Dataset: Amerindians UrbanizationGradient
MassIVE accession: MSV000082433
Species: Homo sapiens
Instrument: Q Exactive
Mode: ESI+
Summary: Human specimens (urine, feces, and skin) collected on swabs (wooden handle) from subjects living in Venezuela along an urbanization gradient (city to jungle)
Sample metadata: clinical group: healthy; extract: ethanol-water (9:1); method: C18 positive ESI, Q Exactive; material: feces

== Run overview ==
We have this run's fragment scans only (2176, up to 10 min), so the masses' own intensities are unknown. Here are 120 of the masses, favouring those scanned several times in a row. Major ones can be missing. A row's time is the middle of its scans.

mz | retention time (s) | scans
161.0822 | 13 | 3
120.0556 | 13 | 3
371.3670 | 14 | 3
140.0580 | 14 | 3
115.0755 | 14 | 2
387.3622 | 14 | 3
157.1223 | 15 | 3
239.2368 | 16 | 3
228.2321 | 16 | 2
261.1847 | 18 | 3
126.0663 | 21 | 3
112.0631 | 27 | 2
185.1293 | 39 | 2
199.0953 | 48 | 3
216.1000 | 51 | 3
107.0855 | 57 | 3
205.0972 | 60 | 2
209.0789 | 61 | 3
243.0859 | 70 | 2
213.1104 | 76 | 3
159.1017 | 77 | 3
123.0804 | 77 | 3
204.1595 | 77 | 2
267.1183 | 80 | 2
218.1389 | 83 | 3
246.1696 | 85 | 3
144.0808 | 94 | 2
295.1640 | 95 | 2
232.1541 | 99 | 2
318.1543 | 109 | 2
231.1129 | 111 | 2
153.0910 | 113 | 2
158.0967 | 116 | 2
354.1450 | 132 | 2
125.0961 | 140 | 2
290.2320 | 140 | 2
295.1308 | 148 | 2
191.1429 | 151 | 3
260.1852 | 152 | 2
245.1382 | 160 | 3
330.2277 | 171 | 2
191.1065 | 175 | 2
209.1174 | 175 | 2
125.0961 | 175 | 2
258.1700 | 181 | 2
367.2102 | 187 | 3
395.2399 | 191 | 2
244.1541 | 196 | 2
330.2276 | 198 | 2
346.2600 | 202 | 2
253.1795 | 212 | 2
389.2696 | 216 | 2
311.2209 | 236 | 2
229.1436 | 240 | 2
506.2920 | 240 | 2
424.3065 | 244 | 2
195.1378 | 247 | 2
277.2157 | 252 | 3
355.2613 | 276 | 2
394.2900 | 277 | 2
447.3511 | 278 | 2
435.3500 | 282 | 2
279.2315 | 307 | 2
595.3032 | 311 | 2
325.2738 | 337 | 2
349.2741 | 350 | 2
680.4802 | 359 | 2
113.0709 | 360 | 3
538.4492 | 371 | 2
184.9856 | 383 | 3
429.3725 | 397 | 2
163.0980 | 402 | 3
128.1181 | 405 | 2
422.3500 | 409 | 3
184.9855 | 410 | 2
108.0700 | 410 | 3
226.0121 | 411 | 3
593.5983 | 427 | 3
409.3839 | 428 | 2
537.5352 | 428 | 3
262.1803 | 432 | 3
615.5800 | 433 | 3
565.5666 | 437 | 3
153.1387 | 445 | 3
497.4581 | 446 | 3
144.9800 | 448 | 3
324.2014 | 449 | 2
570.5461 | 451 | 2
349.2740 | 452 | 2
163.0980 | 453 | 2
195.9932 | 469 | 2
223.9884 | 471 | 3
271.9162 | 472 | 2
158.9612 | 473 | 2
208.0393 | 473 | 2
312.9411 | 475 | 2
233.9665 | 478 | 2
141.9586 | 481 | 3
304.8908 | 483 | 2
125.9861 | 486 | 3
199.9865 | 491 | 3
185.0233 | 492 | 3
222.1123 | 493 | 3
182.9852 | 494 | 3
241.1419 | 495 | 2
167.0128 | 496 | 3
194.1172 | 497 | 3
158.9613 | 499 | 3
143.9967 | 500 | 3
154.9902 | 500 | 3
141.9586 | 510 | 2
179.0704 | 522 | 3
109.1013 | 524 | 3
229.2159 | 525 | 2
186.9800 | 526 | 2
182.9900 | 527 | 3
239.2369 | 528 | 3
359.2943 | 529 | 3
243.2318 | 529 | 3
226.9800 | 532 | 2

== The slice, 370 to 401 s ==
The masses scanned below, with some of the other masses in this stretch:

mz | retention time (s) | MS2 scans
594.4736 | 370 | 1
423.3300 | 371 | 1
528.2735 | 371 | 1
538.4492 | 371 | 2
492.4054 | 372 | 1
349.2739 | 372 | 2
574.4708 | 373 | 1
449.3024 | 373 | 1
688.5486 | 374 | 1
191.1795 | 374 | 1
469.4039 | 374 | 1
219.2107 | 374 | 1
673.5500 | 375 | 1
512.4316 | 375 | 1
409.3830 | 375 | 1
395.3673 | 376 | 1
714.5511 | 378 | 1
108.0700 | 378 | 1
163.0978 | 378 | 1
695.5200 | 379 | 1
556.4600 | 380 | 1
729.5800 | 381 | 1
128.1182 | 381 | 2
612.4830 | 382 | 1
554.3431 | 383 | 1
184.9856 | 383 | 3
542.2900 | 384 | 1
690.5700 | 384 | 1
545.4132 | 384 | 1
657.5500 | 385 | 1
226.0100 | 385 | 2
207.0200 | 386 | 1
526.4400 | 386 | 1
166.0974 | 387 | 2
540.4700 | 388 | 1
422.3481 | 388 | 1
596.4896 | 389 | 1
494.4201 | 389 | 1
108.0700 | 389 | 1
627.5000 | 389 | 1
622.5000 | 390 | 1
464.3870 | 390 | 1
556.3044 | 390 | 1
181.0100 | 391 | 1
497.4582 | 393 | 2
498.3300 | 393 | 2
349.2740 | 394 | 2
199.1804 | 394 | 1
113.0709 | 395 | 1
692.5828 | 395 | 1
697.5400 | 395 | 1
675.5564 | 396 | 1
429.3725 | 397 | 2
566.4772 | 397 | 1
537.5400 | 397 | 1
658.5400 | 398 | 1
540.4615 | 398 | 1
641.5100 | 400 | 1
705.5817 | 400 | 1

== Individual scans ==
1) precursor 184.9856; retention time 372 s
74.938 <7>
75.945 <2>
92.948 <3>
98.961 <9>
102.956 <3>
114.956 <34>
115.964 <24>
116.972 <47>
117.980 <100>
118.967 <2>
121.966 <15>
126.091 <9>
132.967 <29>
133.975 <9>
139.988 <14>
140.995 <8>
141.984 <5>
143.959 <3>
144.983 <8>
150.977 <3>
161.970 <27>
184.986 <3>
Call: Reads as inorganic or metal-containing ion.

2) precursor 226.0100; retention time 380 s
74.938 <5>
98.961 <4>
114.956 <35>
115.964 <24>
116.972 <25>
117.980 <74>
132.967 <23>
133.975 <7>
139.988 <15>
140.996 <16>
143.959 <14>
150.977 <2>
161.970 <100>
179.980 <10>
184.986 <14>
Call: Reads as inorganic or metal-containing ion.

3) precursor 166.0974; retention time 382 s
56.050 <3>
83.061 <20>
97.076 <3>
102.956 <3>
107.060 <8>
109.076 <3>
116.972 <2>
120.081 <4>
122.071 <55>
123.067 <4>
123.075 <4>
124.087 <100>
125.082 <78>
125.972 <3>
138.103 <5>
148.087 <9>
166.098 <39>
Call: Likely formula C8H11N3O ([M+H]+, ion C8H12N3O+).
Annotated peaks:
  m/z 166.098 C8H12N3O+ (precursor)
  m/z 148.087 C8H10N3+ (loss of H2O)
  m/z 138.103 C7H12N3+ (loss of CO)
  m/z 124.087 C6H10N3+ (loss of C2H2O)
  m/z 122.071 C6H8N3+ (loss of C2H4O)
  m/z 107.060 C6H7N2+ (loss of C2H5NO)
  m/z 83.061 C4H7N2+ (loss of C4H5NO)
Structure candidates for C8H11N3O [M+H]+, most likely first:
  N-[(2-methylpyrimidin-4-yl)methyl]acetamide, CC(=O)NCc1ccnc(C)n1 (0.05)
  CC(=O)Cc1cnc(C)nc1N (in silico) (0.05)
  Cc1ncc(CCC=O)c(N)n1 (in silico) (0.03)
  not listed (0.87)

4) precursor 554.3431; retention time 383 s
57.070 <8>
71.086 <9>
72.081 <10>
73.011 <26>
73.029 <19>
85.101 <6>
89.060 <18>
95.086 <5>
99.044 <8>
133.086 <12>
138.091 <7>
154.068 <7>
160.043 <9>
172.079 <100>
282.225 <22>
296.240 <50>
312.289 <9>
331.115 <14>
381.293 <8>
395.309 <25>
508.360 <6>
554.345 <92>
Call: Fragments with one fitting formula: 95.086 C7H11+, 89.060 C4H9O2+, 85.101 C6H13+, 73.029 C3H5O2+, 72.081 C4H10N+, 71.086 C5H11+, 57.070 C4H9+.

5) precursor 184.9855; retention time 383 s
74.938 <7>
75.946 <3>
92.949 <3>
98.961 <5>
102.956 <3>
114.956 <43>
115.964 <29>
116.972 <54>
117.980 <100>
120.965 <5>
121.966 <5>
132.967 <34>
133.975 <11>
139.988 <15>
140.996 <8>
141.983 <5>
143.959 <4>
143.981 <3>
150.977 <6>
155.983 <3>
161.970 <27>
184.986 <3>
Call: Reads as inorganic or metal-containing ion.

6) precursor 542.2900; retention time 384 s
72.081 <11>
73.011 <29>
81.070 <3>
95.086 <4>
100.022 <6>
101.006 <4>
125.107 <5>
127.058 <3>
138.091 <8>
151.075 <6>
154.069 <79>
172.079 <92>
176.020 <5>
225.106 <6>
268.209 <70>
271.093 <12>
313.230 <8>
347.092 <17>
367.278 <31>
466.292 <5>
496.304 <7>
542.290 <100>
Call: Fragments with one fitting formula: 72.081 C4H10N+.

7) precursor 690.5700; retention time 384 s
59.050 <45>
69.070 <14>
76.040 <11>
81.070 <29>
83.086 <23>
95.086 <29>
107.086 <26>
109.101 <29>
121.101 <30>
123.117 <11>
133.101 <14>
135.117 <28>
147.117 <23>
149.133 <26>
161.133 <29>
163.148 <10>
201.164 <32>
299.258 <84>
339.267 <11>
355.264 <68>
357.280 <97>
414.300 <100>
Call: Tentatively CCCCCCCCC=CCCCCCCCC(=O)OC1CCC2(C)C(C1)CC(O)C1C2CC(O)C2(C)C(C(C)CCC(=O)O)CCC12 or a related isomer (C42H72O6, [M+NH4]+). This scan alone may not settle the call.
Annotated peaks:
  m/z 357.280 C24H37O2+
  m/z 355.264 C24H35O2+
  m/z 339.267 C24H35O+
  m/z 299.258 C18H35O3+
  m/z 201.164 C15H21+
  m/z 163.148 C12H19+
  m/z 161.133 C12H17+
  m/z 149.133 C11H17+
  m/z 147.117 C11H15+
  m/z 123.117 C9H15+
  m/z 109.101 C8H13+
  m/z 107.086 C8H11+
  m/z 95.086 C7H11+
  m/z 83.086 C6H11+
  m/z 81.070 C6H9+
  m/z 69.070 C5H9+
  m/z 59.050 C3H7O+
Structure candidates for C42H72O6 [M+NH4]+, most likely first:
  CCCCCCCCC=CCCCCCCCC(=O)OC1CCC2(C)C(C1)CC(O)C1C2CC(O)C2(C)C(C(C)CCC(=O)O)CCC12 (0.15)
  not listed (0.85)

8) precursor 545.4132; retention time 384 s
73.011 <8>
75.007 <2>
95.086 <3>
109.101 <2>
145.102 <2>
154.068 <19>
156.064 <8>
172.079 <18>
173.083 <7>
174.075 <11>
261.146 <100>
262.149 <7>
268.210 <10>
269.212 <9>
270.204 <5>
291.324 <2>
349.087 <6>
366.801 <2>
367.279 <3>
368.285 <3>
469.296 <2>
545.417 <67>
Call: Ion formula probably C32H58NaO5+. This scan alone may not settle the call.
Annotated peaks:
  m/z 545.417 C32H58NaO5+ (precursor)
  m/z 269.212 C16H29O3+
  m/z 261.146 C14H22NaO3+

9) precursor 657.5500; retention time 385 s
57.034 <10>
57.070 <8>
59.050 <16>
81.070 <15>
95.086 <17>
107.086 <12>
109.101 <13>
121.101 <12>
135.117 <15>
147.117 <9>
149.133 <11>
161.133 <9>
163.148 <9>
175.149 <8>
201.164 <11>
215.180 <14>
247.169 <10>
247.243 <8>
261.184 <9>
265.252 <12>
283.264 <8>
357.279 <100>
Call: Ion formula probably C42H73O5+. This ion alone may not settle the call.
Annotated peaks:
  m/z 357.279 C24H37O2+
  m/z 283.264 C18H35O2+
  m/z 265.252 C18H33O+
  m/z 261.184 C17H25O2+
  m/z 247.243 C18H31+
  m/z 247.169 C16H23O2+
  m/z 215.180 C16H23+
  m/z 201.164 C15H21+
  m/z 175.149 C13H19+
  m/z 163.148 C12H19+
  m/z 161.133 C12H17+
  m/z 149.133 C11H17+
  m/z 147.117 C11H15+
  m/z 109.101 C8H13+
  m/z 107.086 C8H11+
  m/z 95.086 C7H11+
  m/z 81.070 C6H9+
  m/z 59.050 C3H7O+
  m/z 57.070 C4H9+
  m/z 57.034 C3H5O+

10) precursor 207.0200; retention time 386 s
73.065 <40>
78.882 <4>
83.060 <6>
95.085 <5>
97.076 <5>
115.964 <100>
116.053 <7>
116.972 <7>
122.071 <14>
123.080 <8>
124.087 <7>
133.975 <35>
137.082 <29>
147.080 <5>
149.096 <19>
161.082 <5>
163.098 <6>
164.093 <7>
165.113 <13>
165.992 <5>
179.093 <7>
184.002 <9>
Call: Not annotated.

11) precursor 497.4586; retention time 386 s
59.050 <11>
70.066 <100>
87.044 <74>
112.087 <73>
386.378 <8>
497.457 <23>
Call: Fragments with one fitting formula: 87.044 C4H7O2+, 70.066 C4H8N+, 59.050 C3H7O+.

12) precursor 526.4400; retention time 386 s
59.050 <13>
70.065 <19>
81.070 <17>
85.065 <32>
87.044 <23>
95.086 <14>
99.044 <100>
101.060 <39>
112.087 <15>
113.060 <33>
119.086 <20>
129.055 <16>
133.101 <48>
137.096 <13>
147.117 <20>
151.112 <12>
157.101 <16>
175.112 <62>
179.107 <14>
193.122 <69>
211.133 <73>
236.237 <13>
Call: Fragments with one fitting formula: 157.101 C12H13+, 147.117 C11H15+, 119.086 C9H11+, 95.086 C7H11+, 87.044 C4H7O2+, 81.070 C6H9+, 70.065 C4H8N+, 59.050 C3H7O+.

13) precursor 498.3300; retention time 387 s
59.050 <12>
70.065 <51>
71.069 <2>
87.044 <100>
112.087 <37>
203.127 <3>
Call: Ion formula probably C23H48NO10+. This scan alone may not settle the call.
Annotated peaks:
  m/z 87.044 C4H7O2+
  m/z 59.050 C3H7O+

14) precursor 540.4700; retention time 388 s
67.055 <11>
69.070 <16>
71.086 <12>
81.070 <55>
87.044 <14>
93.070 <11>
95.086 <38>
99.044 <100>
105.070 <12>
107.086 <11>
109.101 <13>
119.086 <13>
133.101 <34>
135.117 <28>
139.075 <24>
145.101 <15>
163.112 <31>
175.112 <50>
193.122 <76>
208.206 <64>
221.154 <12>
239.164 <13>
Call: Fragments with one fitting formula: 145.101 C11H13+, 119.086 C9H11+, 109.101 C8H13+, 107.086 C8H11+, 105.070 C8H9+, 95.086 C7H11+, 93.070 C7H9+, 87.044 C4H7O2+, 81.070 C6H9+, 71.086 C5H11+, 69.070 C5H9+, 67.055 C5H7+.

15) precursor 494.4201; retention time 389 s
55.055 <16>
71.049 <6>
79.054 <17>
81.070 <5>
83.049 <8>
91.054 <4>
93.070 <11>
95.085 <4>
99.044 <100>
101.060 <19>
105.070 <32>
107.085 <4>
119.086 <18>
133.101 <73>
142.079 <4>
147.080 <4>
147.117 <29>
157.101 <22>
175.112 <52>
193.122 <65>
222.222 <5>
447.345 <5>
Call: Likely formula C30H52O4 ([M+NH4]+, ion C30H56NO4+).
Annotated peaks:
  m/z 222.222 C15H28N+
  m/z 193.122 C12H17O2+
  m/z 175.112 C12H15O+
  m/z 157.101 C12H13+
  m/z 147.117 C11H15+
  m/z 147.080 C10H11O+
  m/z 119.086 C9H11+
  m/z 107.085 C8H11+
  m/z 105.070 C8H9+
  m/z 101.060 C5H9O2+
  m/z 99.044 C5H7O2+
  m/z 95.085 C7H11+
  m/z 93.070 C7H9+
  m/z 91.054 C7H7+
  m/z 83.049 C5H7O+
  m/z 81.070 C6H9+
  m/z 79.054 C6H7+
  m/z 71.049 C4H7O+
  m/z 55.055 C4H7+

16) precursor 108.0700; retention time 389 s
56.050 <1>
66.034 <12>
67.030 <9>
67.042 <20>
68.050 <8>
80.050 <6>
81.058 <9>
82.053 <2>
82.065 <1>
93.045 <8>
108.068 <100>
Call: Fragments with one fitting formula: 93.045 C5H5N2+, 80.050 C5H6N+, 68.050 C4H6N+, 67.030 C3H3N2+, 66.034 C4H4N+.

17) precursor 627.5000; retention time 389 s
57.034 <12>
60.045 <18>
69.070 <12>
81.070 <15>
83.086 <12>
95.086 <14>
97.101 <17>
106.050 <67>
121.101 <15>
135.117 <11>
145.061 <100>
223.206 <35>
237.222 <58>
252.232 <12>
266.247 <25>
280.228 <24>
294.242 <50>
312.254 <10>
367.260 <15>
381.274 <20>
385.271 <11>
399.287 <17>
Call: Likely formula C35H66N2O7 ([M+H]+, ion C35H67N2O7+). Likely class: Carboxylic acids and derivatives.
Annotated peaks:
  m/z 399.287 C21H39N2O5+
  m/z 385.271 C20H37N2O5+
  m/z 381.274 C21H37N2O4+
  m/z 367.260 C20H35N2O4+
  m/z 312.254 C18H34NO3+
  m/z 294.242 C18H32NO2+
  m/z 280.228 C17H30NO2+
  m/z 266.247 C17H32NO+
  m/z 252.232 C16H30NO+
  m/z 237.222 C16H29O+
  m/z 223.206 C15H27O+
  m/z 145.061 C5H9N2O3+
  m/z 106.050 C3H8NO3+
  m/z 97.101 C7H13+
  m/z 95.086 C7H11+
  m/z 83.086 C6H11+
  m/z 81.070 C6H9+
  m/z 69.070 C5H9+
  m/z 60.045 C2H6NO+
  m/z 57.034 C3H5O+
Structure candidates for C35H66N2O7 [M+H]+, most likely first:
  CCCCCCCCCCCCCCC(=O)OC(CCCCCCC)CCCCCCC(=O)NCC(=O)NC(CO)C(=O)O (0.09)
  NAGlySer 14:0/16:0, CCCCCCCCCCCCCC(=O)OC(CCCCCCCC)CCCCCCC(=O)NCC(=O)NC(CO)C(=O)O (0.05)
  CC(C)CCCCCCCCCCC(=O)OC(CCCCCCCCCCC(C)C)CC(=O)NCC(=O)NC(CO)C(=O)O (in silico) (0.03)
  not listed (0.83)

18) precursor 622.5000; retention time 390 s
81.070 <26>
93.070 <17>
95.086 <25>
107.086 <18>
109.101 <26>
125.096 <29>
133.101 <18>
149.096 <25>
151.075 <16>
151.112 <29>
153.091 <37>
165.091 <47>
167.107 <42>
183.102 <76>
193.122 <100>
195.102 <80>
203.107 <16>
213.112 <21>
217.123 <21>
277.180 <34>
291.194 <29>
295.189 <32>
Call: Candidate ion formulas, none certain: C37H68NO6+, score 0.23. Fragments with one fitting formula: 109.101 C8H13+, 107.086 C8H11+, 95.086 C7H11+, 93.070 C7H9+, 81.070 C6H9+.

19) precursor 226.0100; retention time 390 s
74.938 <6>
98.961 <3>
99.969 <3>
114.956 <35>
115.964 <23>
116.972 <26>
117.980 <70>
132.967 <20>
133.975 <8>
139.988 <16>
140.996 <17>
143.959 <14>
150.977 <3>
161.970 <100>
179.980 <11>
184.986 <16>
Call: Reads as inorganic or metal-containing ion.

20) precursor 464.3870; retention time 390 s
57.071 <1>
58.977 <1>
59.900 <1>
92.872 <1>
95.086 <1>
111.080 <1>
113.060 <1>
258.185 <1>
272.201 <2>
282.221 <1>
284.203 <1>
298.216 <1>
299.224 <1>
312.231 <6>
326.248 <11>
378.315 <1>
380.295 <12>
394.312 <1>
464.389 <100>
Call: Candidate ion formulas, none certain: C32H50NO+, score 0.62; C25H55NO4P+, score 0.18. Top candidate: [M+H]+ of C32H49NO. Under C32H50NO+: fragment formulas: 394.312 C27H40NO+, 380.295 C26H38NO+, 378.315 C27H40N+, 326.248 C22H32NO+, 312.231 C21H30NO+, 298.216 C20H28NO+, 282.221 C20H28N+, 272.201 C18H26NO+, 258.185 C17H24NO+, 111.080 C7H11O+, 95.086 C7H11+, 57.071 C4H9+.

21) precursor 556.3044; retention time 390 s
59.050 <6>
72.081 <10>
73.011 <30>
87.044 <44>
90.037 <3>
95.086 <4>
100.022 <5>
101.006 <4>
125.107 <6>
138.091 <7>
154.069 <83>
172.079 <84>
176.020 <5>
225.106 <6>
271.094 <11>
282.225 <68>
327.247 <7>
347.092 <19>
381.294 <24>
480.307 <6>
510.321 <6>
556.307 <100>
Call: Fragments with one fitting formula: 87.044 C4H7O2+, 72.081 C4H10N+, 59.050 C3H7O+.

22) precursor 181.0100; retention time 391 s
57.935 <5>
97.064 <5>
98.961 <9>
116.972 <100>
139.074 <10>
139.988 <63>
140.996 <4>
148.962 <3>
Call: Reads as inorganic or metal-containing ion. This scan alone may not settle the call.

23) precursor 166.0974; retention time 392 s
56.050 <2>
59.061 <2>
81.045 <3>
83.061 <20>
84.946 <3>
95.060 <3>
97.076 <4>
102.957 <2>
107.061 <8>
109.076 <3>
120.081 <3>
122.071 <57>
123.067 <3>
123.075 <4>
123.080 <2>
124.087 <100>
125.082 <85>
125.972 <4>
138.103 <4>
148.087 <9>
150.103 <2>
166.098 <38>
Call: Likely formula C8H11N3O ([M+H]+, ion C8H12N3O+).
Annotated peaks:
  m/z 166.098 C8H12N3O+ (precursor)
  m/z 148.087 C8H10N3+ (loss of H2O)
  m/z 138.103 C7H12N3+ (loss of CO)
  m/z 124.087 C6H10N3+ (loss of C2H2O)
  m/z 122.071 C6H8N3+ (loss of C2H4O)
  m/z 107.061 C6H7N2+ (loss of C2H5NO)
  m/z 83.061 C4H7N2+ (loss of C4H5NO)
Structure candidates for C8H11N3O [M+H]+, most likely first:
  N-[(2-methylpyrimidin-4-yl)methyl]acetamide, CC(=O)NCc1ccnc(C)n1 (0.05)
  CC(=O)Cc1cnc(C)nc1N (in silico) (0.05)
  Cc1ncc(CCC=O)c(N)n1 (in silico) (0.03)
  not listed (0.87)

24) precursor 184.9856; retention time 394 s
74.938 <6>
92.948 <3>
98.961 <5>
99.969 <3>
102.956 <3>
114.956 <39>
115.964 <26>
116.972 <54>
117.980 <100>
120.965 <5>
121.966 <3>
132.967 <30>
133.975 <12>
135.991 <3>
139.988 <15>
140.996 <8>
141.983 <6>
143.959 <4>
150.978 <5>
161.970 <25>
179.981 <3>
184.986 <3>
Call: Reads as inorganic or metal-containing ion.

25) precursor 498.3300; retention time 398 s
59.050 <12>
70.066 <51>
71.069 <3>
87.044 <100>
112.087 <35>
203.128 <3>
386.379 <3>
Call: Ion formula probably C23H48NO10+. This scan alone may not settle the call.
Annotated peaks:
  m/z 87.044 C4H7O2+
  m/z 59.050 C3H7O+

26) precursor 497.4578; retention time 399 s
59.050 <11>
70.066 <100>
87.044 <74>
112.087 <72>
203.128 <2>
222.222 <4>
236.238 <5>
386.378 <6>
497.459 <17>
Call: Fragments with one fitting formula: 87.044 C4H7O2+, 70.066 C4H8N+, 59.050 C3H7O+.

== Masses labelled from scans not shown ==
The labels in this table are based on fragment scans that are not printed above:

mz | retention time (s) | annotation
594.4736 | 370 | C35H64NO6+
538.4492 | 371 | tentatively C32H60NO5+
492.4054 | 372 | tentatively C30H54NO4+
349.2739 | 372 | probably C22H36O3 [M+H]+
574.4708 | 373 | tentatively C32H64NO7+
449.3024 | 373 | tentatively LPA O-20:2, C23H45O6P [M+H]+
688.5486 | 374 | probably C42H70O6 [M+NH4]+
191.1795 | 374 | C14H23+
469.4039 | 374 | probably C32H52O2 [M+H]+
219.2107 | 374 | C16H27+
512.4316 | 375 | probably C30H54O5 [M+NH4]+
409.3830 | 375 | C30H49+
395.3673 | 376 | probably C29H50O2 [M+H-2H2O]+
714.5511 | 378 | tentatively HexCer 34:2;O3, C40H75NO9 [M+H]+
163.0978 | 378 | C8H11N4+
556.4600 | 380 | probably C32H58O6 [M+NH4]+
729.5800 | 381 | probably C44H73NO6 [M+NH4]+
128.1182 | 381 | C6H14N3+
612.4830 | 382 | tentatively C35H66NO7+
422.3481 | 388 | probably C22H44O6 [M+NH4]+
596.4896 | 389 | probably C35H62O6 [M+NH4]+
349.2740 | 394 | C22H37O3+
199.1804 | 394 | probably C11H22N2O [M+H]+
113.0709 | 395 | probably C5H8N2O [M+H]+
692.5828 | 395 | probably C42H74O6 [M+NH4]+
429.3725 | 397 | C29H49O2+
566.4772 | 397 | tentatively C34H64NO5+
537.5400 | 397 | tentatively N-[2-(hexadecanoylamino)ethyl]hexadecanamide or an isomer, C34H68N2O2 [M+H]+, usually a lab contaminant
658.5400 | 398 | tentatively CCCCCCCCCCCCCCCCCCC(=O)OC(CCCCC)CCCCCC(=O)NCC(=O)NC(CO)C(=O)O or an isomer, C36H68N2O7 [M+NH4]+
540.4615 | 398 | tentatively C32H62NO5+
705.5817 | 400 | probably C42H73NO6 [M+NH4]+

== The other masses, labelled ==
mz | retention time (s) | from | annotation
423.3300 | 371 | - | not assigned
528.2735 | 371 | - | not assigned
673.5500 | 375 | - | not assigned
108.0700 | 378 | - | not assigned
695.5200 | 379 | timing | probably [M+Na]+ of the molecule that gives 690.5700 (C42H72O6)
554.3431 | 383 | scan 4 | not assigned
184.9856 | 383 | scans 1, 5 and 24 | probably an inorganic or metal-containing ion
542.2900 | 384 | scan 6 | not assigned
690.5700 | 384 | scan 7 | tentatively CCCCCCCCC=CCCCCCCCC(=O)OC1CCC2(C)C(C1)CC(O)C1C2CC(O)C2(C)C(C(C)CCC(=O)O)CCC12 or an isomer, C42H72O6 [M+NH4]+
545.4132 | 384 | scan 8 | tentatively C32H58NaO5+
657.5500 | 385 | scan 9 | tentatively C42H73O5+
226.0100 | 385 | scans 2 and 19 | probably an inorganic or metal-containing ion
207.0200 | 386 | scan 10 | not assigned
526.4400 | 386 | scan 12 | not assigned
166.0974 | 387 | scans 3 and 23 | probably C8H11N3O [M+H]+
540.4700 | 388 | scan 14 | not assigned
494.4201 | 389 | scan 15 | probably C30H52O4 [M+NH4]+
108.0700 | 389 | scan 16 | not assigned
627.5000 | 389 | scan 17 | probably C35H66N2O7 [M+H]+
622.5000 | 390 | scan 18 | not assigned
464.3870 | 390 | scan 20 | not assigned
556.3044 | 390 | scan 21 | not assigned
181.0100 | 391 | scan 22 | probably an inorganic or metal-containing ion
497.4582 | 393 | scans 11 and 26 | not assigned
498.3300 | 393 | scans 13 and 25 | tentatively C23H48NO10+
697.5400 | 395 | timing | probably [M+Na]+ of the molecule that gives 692.5828 (C42H74O6)
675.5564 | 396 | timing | probably [M+H]+ of the molecule that gives 692.5828 (C42H74O6)
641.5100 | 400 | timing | probably [M+H]+ of the molecule that gives 658.5400 (C36H68N2O7)

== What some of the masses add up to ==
- At 384 s, 2 masses probably come from one molecule, tentatively CCCCCCCCC=CCCCCCCCC(=O)OC1CCC2(C)C(C1)CC(O)C1C2CC(O)C2(C)C(C(C)CCC(=O)O)CCC12 or an isomer (C42H72O6): 690.5700 [M+NH4]+ and 695.5200 [M+Na]+.
- At 395 s, 3 masses probably come from one molecule, C42H74O6: 692.5828 [M+NH4]+, 675.5564 [M+H]+ and 697.5400 [M+Na]+.
- At 398 s, 2 masses probably come from one molecule, tentatively CCCCCCCCCCCCCCCCCCC(=O)OC(CCCCC)CCCCCC(=O)NCC(=O)NC(CO)C(=O)O or an isomer (C36H68N2O7): 658.5400 [M+NH4]+ and 641.5100 [M+H]+.